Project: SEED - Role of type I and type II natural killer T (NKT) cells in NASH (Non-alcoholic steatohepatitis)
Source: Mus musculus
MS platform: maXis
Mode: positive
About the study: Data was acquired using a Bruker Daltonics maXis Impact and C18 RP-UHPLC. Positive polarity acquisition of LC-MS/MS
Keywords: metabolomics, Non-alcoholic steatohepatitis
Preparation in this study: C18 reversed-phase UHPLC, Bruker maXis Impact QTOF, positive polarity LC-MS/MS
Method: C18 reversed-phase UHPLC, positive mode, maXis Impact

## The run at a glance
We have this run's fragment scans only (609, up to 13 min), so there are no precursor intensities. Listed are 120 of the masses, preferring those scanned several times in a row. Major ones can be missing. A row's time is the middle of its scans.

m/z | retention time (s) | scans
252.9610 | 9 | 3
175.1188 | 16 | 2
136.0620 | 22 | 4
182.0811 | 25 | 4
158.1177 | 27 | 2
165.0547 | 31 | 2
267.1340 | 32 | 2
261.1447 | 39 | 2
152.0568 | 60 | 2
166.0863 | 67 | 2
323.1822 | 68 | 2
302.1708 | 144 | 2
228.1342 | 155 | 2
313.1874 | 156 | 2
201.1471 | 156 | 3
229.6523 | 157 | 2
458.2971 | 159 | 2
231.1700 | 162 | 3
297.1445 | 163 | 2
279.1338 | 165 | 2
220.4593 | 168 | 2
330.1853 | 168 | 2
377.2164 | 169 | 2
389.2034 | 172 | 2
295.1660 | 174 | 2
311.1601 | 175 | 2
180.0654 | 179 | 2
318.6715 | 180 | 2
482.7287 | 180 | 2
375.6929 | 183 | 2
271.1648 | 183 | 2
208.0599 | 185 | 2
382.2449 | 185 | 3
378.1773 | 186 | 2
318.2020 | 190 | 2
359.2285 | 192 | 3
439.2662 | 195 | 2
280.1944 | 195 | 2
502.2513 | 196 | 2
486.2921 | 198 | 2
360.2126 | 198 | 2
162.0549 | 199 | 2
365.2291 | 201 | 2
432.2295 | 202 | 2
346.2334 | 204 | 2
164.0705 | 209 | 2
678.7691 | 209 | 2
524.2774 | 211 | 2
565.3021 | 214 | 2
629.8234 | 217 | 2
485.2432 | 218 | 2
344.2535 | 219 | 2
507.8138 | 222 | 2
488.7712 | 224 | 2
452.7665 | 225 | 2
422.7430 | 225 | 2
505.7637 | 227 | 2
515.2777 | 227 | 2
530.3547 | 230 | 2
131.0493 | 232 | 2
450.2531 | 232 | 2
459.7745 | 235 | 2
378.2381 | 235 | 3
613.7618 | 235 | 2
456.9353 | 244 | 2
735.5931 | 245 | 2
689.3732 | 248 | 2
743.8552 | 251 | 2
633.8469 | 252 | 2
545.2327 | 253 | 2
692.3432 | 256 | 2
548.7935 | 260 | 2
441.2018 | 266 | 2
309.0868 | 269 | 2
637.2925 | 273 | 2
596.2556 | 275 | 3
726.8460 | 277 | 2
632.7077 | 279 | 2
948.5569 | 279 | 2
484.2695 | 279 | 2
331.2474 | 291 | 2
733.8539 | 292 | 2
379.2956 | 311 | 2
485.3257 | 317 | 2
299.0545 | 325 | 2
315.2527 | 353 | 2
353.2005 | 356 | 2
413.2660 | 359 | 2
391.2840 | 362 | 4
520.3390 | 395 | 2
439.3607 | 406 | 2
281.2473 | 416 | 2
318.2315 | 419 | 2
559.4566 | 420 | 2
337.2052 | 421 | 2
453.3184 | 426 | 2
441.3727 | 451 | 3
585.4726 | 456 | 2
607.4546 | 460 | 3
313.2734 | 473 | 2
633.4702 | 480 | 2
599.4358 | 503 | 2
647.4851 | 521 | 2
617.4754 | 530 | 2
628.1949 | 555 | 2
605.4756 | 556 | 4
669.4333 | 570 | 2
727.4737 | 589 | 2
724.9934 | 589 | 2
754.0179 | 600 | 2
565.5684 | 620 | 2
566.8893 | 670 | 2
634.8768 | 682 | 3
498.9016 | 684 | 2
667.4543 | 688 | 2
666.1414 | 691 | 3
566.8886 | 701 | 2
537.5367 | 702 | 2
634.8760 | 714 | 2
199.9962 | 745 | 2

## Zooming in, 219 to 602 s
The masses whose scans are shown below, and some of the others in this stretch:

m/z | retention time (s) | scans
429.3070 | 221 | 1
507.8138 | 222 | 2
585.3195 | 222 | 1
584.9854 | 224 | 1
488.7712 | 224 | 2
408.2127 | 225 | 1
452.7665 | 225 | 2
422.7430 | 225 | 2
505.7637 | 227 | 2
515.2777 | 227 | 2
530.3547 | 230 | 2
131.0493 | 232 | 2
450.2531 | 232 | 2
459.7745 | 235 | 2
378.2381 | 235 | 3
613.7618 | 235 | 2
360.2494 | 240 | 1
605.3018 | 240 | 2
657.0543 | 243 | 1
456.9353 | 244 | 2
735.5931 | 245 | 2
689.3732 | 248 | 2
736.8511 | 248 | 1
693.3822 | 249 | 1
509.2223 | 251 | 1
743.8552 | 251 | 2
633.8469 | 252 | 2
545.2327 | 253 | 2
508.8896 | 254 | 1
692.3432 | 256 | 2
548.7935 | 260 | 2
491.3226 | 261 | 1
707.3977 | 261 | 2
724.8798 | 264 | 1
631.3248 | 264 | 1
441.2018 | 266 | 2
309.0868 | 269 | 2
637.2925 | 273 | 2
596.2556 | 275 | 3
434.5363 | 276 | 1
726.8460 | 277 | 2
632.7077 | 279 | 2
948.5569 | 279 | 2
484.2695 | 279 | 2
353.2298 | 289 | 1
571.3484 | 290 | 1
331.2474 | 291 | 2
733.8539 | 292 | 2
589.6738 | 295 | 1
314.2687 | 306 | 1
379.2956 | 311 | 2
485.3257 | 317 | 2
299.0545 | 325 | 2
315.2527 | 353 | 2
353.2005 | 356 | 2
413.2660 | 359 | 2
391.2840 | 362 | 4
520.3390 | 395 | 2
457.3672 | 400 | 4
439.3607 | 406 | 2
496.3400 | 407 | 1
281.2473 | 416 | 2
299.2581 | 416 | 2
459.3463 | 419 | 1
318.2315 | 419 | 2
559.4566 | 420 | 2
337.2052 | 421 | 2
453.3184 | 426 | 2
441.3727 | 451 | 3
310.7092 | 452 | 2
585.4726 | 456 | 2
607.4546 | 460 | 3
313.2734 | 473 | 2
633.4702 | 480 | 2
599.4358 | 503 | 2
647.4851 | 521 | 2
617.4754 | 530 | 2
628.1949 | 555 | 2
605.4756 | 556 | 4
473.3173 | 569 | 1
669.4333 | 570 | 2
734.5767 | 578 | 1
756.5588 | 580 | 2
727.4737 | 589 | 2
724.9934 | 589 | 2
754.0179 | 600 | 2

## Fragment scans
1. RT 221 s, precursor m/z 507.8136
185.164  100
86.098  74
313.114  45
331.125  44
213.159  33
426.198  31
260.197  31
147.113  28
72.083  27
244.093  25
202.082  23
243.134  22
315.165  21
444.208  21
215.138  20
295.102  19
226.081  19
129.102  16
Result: Fragments with one fitting formula: 147.113 C6H15N2O2+.

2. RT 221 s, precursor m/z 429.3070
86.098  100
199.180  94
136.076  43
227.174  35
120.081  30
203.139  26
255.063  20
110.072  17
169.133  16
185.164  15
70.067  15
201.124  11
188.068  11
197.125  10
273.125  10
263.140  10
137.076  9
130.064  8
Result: Ion C21H41N4O5+, likely [M+H]+ of C21H40N4O5; structure open. Confidence 0.94.

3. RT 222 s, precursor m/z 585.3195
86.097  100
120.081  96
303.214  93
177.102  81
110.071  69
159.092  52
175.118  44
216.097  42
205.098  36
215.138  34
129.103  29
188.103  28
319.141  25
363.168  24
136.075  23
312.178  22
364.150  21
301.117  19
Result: Fragments with one fitting formula: 159.092 C10H11N2+, 120.081 C8H10N+, 110.071 C5H8N3+. Commonly read as 159.092 (tryptophan immonium), 120.081 (phenylalanine immonium), 110.071 (histidine immonium), though other structures fit.

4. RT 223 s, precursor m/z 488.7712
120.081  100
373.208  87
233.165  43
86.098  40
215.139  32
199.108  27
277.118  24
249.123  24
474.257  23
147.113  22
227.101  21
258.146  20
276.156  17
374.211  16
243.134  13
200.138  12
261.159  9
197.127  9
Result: Fragments with one fitting formula: 147.113 C6H15N2O2+, 120.081 C8H10N+. Commonly read as 120.081 (phenylalanine immonium), though other structures fit.

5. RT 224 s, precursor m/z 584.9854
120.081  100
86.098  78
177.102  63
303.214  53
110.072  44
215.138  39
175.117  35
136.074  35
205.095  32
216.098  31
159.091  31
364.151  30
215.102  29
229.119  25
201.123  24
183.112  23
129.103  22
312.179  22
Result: Fragments with one fitting formula: 129.103 C6H13N2O+, 120.081 C8H10N+, 110.072 C5H8N3+. Commonly read as 120.081 (phenylalanine immonium), 110.072 (histidine immonium), though other structures fit.

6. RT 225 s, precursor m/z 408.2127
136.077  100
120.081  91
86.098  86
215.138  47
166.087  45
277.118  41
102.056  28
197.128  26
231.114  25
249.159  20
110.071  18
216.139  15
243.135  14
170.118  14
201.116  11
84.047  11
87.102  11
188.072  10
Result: [M+H]+ of C20H29N3O6; a weak lead is Glu-Leu-Phe, CC(C)CC(NC(=O)C(N)CCC(=O)O)C(=O)NC(Cc1ccccc1)C(=O)O or something close to it. Confidence 0.57.

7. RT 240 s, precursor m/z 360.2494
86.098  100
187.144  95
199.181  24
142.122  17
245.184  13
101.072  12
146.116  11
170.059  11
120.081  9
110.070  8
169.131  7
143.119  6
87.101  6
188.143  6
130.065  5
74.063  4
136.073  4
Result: Fragments with one fitting formula: 130.065 C9H8N+, 120.081 C8H10N+.

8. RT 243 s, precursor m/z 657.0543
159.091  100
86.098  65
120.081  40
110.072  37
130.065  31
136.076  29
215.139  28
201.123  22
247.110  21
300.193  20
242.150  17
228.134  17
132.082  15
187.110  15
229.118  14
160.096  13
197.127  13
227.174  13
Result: Fragments with one fitting formula: 136.076 C8H10NO+, 130.065 C9H8N+, 120.081 C8H10N+. Commonly read as 136.076 (tyrosine immonium), 130.065 (indole methylene), 120.081 (phenylalanine immonium), though other structures fit.

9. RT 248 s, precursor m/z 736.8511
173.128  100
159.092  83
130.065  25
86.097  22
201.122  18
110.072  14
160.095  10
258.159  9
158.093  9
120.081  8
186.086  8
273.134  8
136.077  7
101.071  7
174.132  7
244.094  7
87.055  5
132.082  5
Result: Fragments with one fitting formula: 173.128 C8H17N2O2+, 159.092 C10H11N2+, 130.065 C9H8N+, 120.081 C8H10N+, 101.071 C4H9N2O+. Commonly read as 159.092 (tryptophan immonium), 130.065 (indole methylene), though other structures fit.

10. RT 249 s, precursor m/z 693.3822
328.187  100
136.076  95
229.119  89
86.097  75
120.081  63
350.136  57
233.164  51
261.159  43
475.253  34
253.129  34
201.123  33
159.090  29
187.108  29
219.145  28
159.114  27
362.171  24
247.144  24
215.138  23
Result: Ion C33H53N6O10+, likely [M+H]+ of C33H52N6O10; structure open. Confidence 0.87.

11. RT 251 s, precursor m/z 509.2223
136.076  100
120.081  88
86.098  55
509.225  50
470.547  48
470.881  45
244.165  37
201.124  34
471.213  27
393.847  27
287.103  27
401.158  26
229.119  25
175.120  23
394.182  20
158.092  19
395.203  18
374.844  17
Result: Fragments with one fitting formula: 136.076 C8H10NO+, 120.081 C8H10N+. Commonly read as 136.076 (tyrosine immonium), 120.081 (phenylalanine immonium), though other structures fit.

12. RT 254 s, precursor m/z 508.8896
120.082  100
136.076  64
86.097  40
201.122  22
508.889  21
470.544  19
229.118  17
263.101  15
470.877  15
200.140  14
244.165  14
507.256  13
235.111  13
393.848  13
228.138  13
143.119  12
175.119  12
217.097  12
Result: Fragments with one fitting formula: 136.076 C8H10NO+. Commonly read as 136.076 (tyrosine immonium), though other structures fit.

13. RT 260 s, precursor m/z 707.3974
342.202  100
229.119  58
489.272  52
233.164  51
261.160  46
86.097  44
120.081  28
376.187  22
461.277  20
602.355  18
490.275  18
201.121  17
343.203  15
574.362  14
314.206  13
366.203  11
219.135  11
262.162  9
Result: Ion C34H55N6O10+, likely [M+H]+ of C34H54N6O10; structure open. Confidence 0.88.

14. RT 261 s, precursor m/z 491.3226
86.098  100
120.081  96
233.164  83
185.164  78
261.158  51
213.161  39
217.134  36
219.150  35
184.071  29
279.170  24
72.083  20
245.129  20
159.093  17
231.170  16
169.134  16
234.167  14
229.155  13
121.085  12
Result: Ion C26H43N4O5+, likely [M+H]+ of C26H42N4O5; structure open. Confidence 0.95.

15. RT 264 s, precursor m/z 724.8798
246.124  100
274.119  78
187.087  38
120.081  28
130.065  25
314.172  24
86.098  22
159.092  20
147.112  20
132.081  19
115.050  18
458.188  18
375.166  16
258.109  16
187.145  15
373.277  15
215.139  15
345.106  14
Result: Fragments with one fitting formula: 159.092 C10H11N2+, 147.112 C6H15N2O2+, 132.081 C9H10N+, 130.065 C9H8N+, 120.081 C8H10N+. Commonly read as 159.092 (tryptophan immonium), 130.065 (indole methylene), 120.081 (phenylalanine immonium), though other structures fit.

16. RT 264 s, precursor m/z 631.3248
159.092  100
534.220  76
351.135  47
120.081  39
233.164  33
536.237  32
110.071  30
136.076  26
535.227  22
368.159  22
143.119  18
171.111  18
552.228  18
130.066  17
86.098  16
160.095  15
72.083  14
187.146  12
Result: Fragments with one fitting formula: 159.092 C10H11N2+, 143.119 C7H15N2O+, 136.076 C8H10NO+, 120.081 C8H10N+, 110.071 C5H8N3+. Commonly read as 159.092 (tryptophan immonium), 136.076 (tyrosine immonium), 120.081 (phenylalanine immonium), though other structures fit.

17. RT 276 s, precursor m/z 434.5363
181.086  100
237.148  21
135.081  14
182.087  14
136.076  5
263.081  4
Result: Fragments with one fitting formula: 136.076 C8H10NO+, 135.081 C9H11O+.

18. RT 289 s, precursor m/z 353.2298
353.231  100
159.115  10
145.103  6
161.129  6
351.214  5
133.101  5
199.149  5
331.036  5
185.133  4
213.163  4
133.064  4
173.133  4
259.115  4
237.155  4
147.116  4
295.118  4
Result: Tentative composition C18H34NaO5+. Another ion of the same compound would help confirm this. Confidence 0.68.

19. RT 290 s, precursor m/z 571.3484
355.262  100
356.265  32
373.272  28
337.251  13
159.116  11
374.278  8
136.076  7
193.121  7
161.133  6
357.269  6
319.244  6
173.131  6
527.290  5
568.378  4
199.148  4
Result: Tentative composition C30H51O10+. This spectrum alone may not be enough to confirm it. Much of the strong signal is not assigned to this ion.

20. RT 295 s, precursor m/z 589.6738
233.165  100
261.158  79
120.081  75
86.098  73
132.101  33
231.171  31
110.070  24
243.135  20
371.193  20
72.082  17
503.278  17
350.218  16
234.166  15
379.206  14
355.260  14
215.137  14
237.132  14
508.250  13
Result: Fragments with one fitting formula: 120.081 C8H10N+. Commonly read as 120.081 (phenylalanine immonium), though other structures fit.

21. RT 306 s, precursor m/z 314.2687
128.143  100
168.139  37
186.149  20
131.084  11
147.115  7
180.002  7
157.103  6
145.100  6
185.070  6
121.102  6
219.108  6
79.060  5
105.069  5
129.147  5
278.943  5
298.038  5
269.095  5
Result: Ion formula C18H36NO3+; adduct and structure open. A better scan would help confirm this. Confidence 0.97.

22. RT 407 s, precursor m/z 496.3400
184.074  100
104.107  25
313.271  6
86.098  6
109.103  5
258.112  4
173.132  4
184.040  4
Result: [M+H]+ of LPC 16:0, C24H50NO7P (rule-based lipid annotation).

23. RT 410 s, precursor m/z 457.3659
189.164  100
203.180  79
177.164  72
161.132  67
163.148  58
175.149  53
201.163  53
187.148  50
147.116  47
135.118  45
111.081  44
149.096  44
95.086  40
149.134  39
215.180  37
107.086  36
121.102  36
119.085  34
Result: Ion C30H49O3+, likely [M+H]+ of C30H48O3; structure open. Confidence 0.74.

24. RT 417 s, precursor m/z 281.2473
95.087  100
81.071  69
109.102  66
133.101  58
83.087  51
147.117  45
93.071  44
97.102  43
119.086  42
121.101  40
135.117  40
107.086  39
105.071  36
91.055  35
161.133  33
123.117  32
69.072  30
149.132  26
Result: Ion formula C18H33O2+; adduct and structure open. Confidence 1.00.

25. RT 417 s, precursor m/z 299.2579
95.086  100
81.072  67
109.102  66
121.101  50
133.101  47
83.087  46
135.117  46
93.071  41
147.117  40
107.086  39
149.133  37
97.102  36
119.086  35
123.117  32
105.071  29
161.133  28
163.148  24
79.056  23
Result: A weak lead: FA 18:1;O, C18H34O3, [M+H]+. Confidence 0.51.

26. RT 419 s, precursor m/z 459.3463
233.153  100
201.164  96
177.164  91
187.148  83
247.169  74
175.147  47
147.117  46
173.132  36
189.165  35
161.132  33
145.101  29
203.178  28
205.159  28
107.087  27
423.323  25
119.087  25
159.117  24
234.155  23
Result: Ion C29H47O4+, likely [M+H]+ of C29H46O4; structure open. Confidence 0.99. Likely class: Prenol lipids.

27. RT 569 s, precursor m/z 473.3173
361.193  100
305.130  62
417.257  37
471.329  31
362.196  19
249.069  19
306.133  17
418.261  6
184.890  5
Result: Ion C29H46O3P+, likely [M+H]+ of C29H45O3P; structure open. Confidence 0.93. Likely class: Benzene and substituted derivatives.
Candidates for C29H45O3P [M+H]+, with the chance of each:
  CC(C)(C)c1ccc(OP(C)(=O)Oc2ccc(C(C)(C)C)cc2C(C)(C)C)c(C(C)(C)C)c1 (0.25)
  bis(2,4-ditert-butylphenyl) methyl phosphite, COP(Oc1ccc(C(C)(C)C)cc1C(C)(C)C)Oc1ccc(C(C)(C)C)cc1C(C)(C)C (0.14)
  Cc1cc(C(C)(C)C)c(OP(O)Oc2ccc(C(C)(C)C)cc2C(C)(C)C)c(C(C)(C)C)c1 (0.11)
  none of these (0.50)

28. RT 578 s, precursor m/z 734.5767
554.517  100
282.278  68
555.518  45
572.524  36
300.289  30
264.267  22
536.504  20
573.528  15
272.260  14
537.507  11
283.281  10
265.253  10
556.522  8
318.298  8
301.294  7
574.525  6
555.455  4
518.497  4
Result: Ion C40H80NO10+, likely [M+H]+ of C40H79NO10; structure open. Confidence 0.97.

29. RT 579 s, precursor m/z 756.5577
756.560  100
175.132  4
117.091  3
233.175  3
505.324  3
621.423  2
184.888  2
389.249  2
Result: Comes out with scan 28, and together they fit one molecule, C40H79NO10, as [M+H]+ there and [M+Na]+ here. Lipid HexCer 34:0;O4 (C40H79NO10, [M+Na]+); chains and positions are not fixed. Another ion of the same compound would help confirm this. Confidence 0.93.

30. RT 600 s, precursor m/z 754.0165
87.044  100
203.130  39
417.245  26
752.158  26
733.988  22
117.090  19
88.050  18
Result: C21H14F2N7O22+ fits the precursor's mass; [M+H]+ of C21H13F2N7O22. Structure not assigned.

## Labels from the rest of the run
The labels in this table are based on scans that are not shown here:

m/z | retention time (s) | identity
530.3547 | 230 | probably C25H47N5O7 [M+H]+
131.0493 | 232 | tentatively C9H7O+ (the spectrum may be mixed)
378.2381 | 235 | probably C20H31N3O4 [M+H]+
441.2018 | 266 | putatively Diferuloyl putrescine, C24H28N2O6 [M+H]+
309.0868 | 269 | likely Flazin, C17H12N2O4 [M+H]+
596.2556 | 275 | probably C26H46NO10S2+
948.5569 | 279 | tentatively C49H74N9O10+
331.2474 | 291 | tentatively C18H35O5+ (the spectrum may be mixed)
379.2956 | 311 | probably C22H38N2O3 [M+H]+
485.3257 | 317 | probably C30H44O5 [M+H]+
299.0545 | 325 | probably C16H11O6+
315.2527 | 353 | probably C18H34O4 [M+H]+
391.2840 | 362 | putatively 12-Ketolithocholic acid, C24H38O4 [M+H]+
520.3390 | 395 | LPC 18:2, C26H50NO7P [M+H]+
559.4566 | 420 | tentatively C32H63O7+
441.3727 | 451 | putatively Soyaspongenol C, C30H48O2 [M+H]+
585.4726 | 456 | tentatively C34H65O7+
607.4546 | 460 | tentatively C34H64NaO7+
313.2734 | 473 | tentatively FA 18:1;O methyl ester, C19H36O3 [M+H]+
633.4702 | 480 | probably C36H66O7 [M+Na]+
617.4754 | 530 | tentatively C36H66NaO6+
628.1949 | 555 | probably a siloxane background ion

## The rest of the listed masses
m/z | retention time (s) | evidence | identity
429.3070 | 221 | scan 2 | probably C21H40N4O5 [M+H]+
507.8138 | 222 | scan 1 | not assigned
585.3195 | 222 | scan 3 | not assigned
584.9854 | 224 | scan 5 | not assigned
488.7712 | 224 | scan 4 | not assigned
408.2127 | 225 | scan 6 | tentatively Glu-Leu-Phe or an isomer, C20H29N3O6 [M+H]+
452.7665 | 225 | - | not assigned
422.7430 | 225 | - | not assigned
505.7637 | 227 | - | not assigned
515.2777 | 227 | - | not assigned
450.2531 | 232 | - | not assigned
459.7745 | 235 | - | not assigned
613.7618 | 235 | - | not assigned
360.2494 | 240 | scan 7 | not assigned
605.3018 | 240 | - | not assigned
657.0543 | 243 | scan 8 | not assigned
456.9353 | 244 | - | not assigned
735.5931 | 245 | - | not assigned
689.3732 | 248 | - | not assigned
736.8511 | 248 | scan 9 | not assigned
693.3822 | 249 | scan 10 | probably C33H52N6O10 [M+H]+
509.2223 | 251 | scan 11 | not assigned
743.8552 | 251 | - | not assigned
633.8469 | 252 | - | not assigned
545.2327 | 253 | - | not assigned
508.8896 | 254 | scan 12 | not assigned
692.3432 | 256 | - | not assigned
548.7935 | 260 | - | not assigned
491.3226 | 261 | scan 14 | probably C26H42N4O5 [M+H]+
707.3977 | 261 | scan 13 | probably C34H54N6O10 [M+H]+
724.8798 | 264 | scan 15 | not assigned
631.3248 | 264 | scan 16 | not assigned
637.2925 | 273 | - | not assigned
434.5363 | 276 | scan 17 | not assigned
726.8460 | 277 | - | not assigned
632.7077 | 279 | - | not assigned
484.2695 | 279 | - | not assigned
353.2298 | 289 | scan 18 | tentatively C18H34NaO5+
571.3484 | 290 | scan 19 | tentatively C30H51O10+ (the spectrum may be mixed)
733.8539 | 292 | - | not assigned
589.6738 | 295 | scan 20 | not assigned
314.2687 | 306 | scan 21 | probably C18H36NO3+
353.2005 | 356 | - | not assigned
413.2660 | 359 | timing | probably [M+Na]+ of the molecule that gives 391.2840 (putatively 12-Ketolithocholic acid)
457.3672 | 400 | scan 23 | probably C30H48O3 [M+H]+
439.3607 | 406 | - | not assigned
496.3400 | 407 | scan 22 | LPC 16:0, C24H50NO7P [M+H]+
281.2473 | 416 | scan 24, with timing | probably [M+H-H2O]+ of the molecule that gives 299.2581 (tentatively FA 18:1;O)
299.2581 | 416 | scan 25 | tentatively FA 18:1;O, C18H34O3 [M+H]+
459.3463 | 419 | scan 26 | probably C29H46O4 [M+H]+
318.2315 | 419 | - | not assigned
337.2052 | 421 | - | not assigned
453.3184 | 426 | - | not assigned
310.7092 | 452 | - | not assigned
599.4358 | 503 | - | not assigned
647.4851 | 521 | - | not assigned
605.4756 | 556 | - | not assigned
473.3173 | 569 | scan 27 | probably C29H45O3P [M+H]+
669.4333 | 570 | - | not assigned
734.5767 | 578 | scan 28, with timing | probably [M+H]+ of the molecule that gives 756.5588 (likely HexCer 34:0;O4)
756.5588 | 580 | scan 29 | likely HexCer 34:0;O4, C40H79NO10 [M+Na]+
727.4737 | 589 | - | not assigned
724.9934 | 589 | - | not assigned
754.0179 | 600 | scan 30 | probably C21H13F2N7O22 [M+H]+

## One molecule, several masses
- At 362 s, 2 masses probably come from one molecule, putatively 12-Ketolithocholic acid (C24H38O4): 391.2840 [M+H]+ and 413.2660 [M+Na]+.
- At 416 s, 2 masses probably come from one molecule, tentatively FA 18:1;O (C18H34O3): 299.2581 [M+H]+ and 281.2473 [M+H-H2O]+.
- At 580 s, 2 masses probably come from one molecule, likely HexCer 34:0;O4 (C40H79NO10): 756.5588 [M+Na]+ and 734.5767 [M+H]+.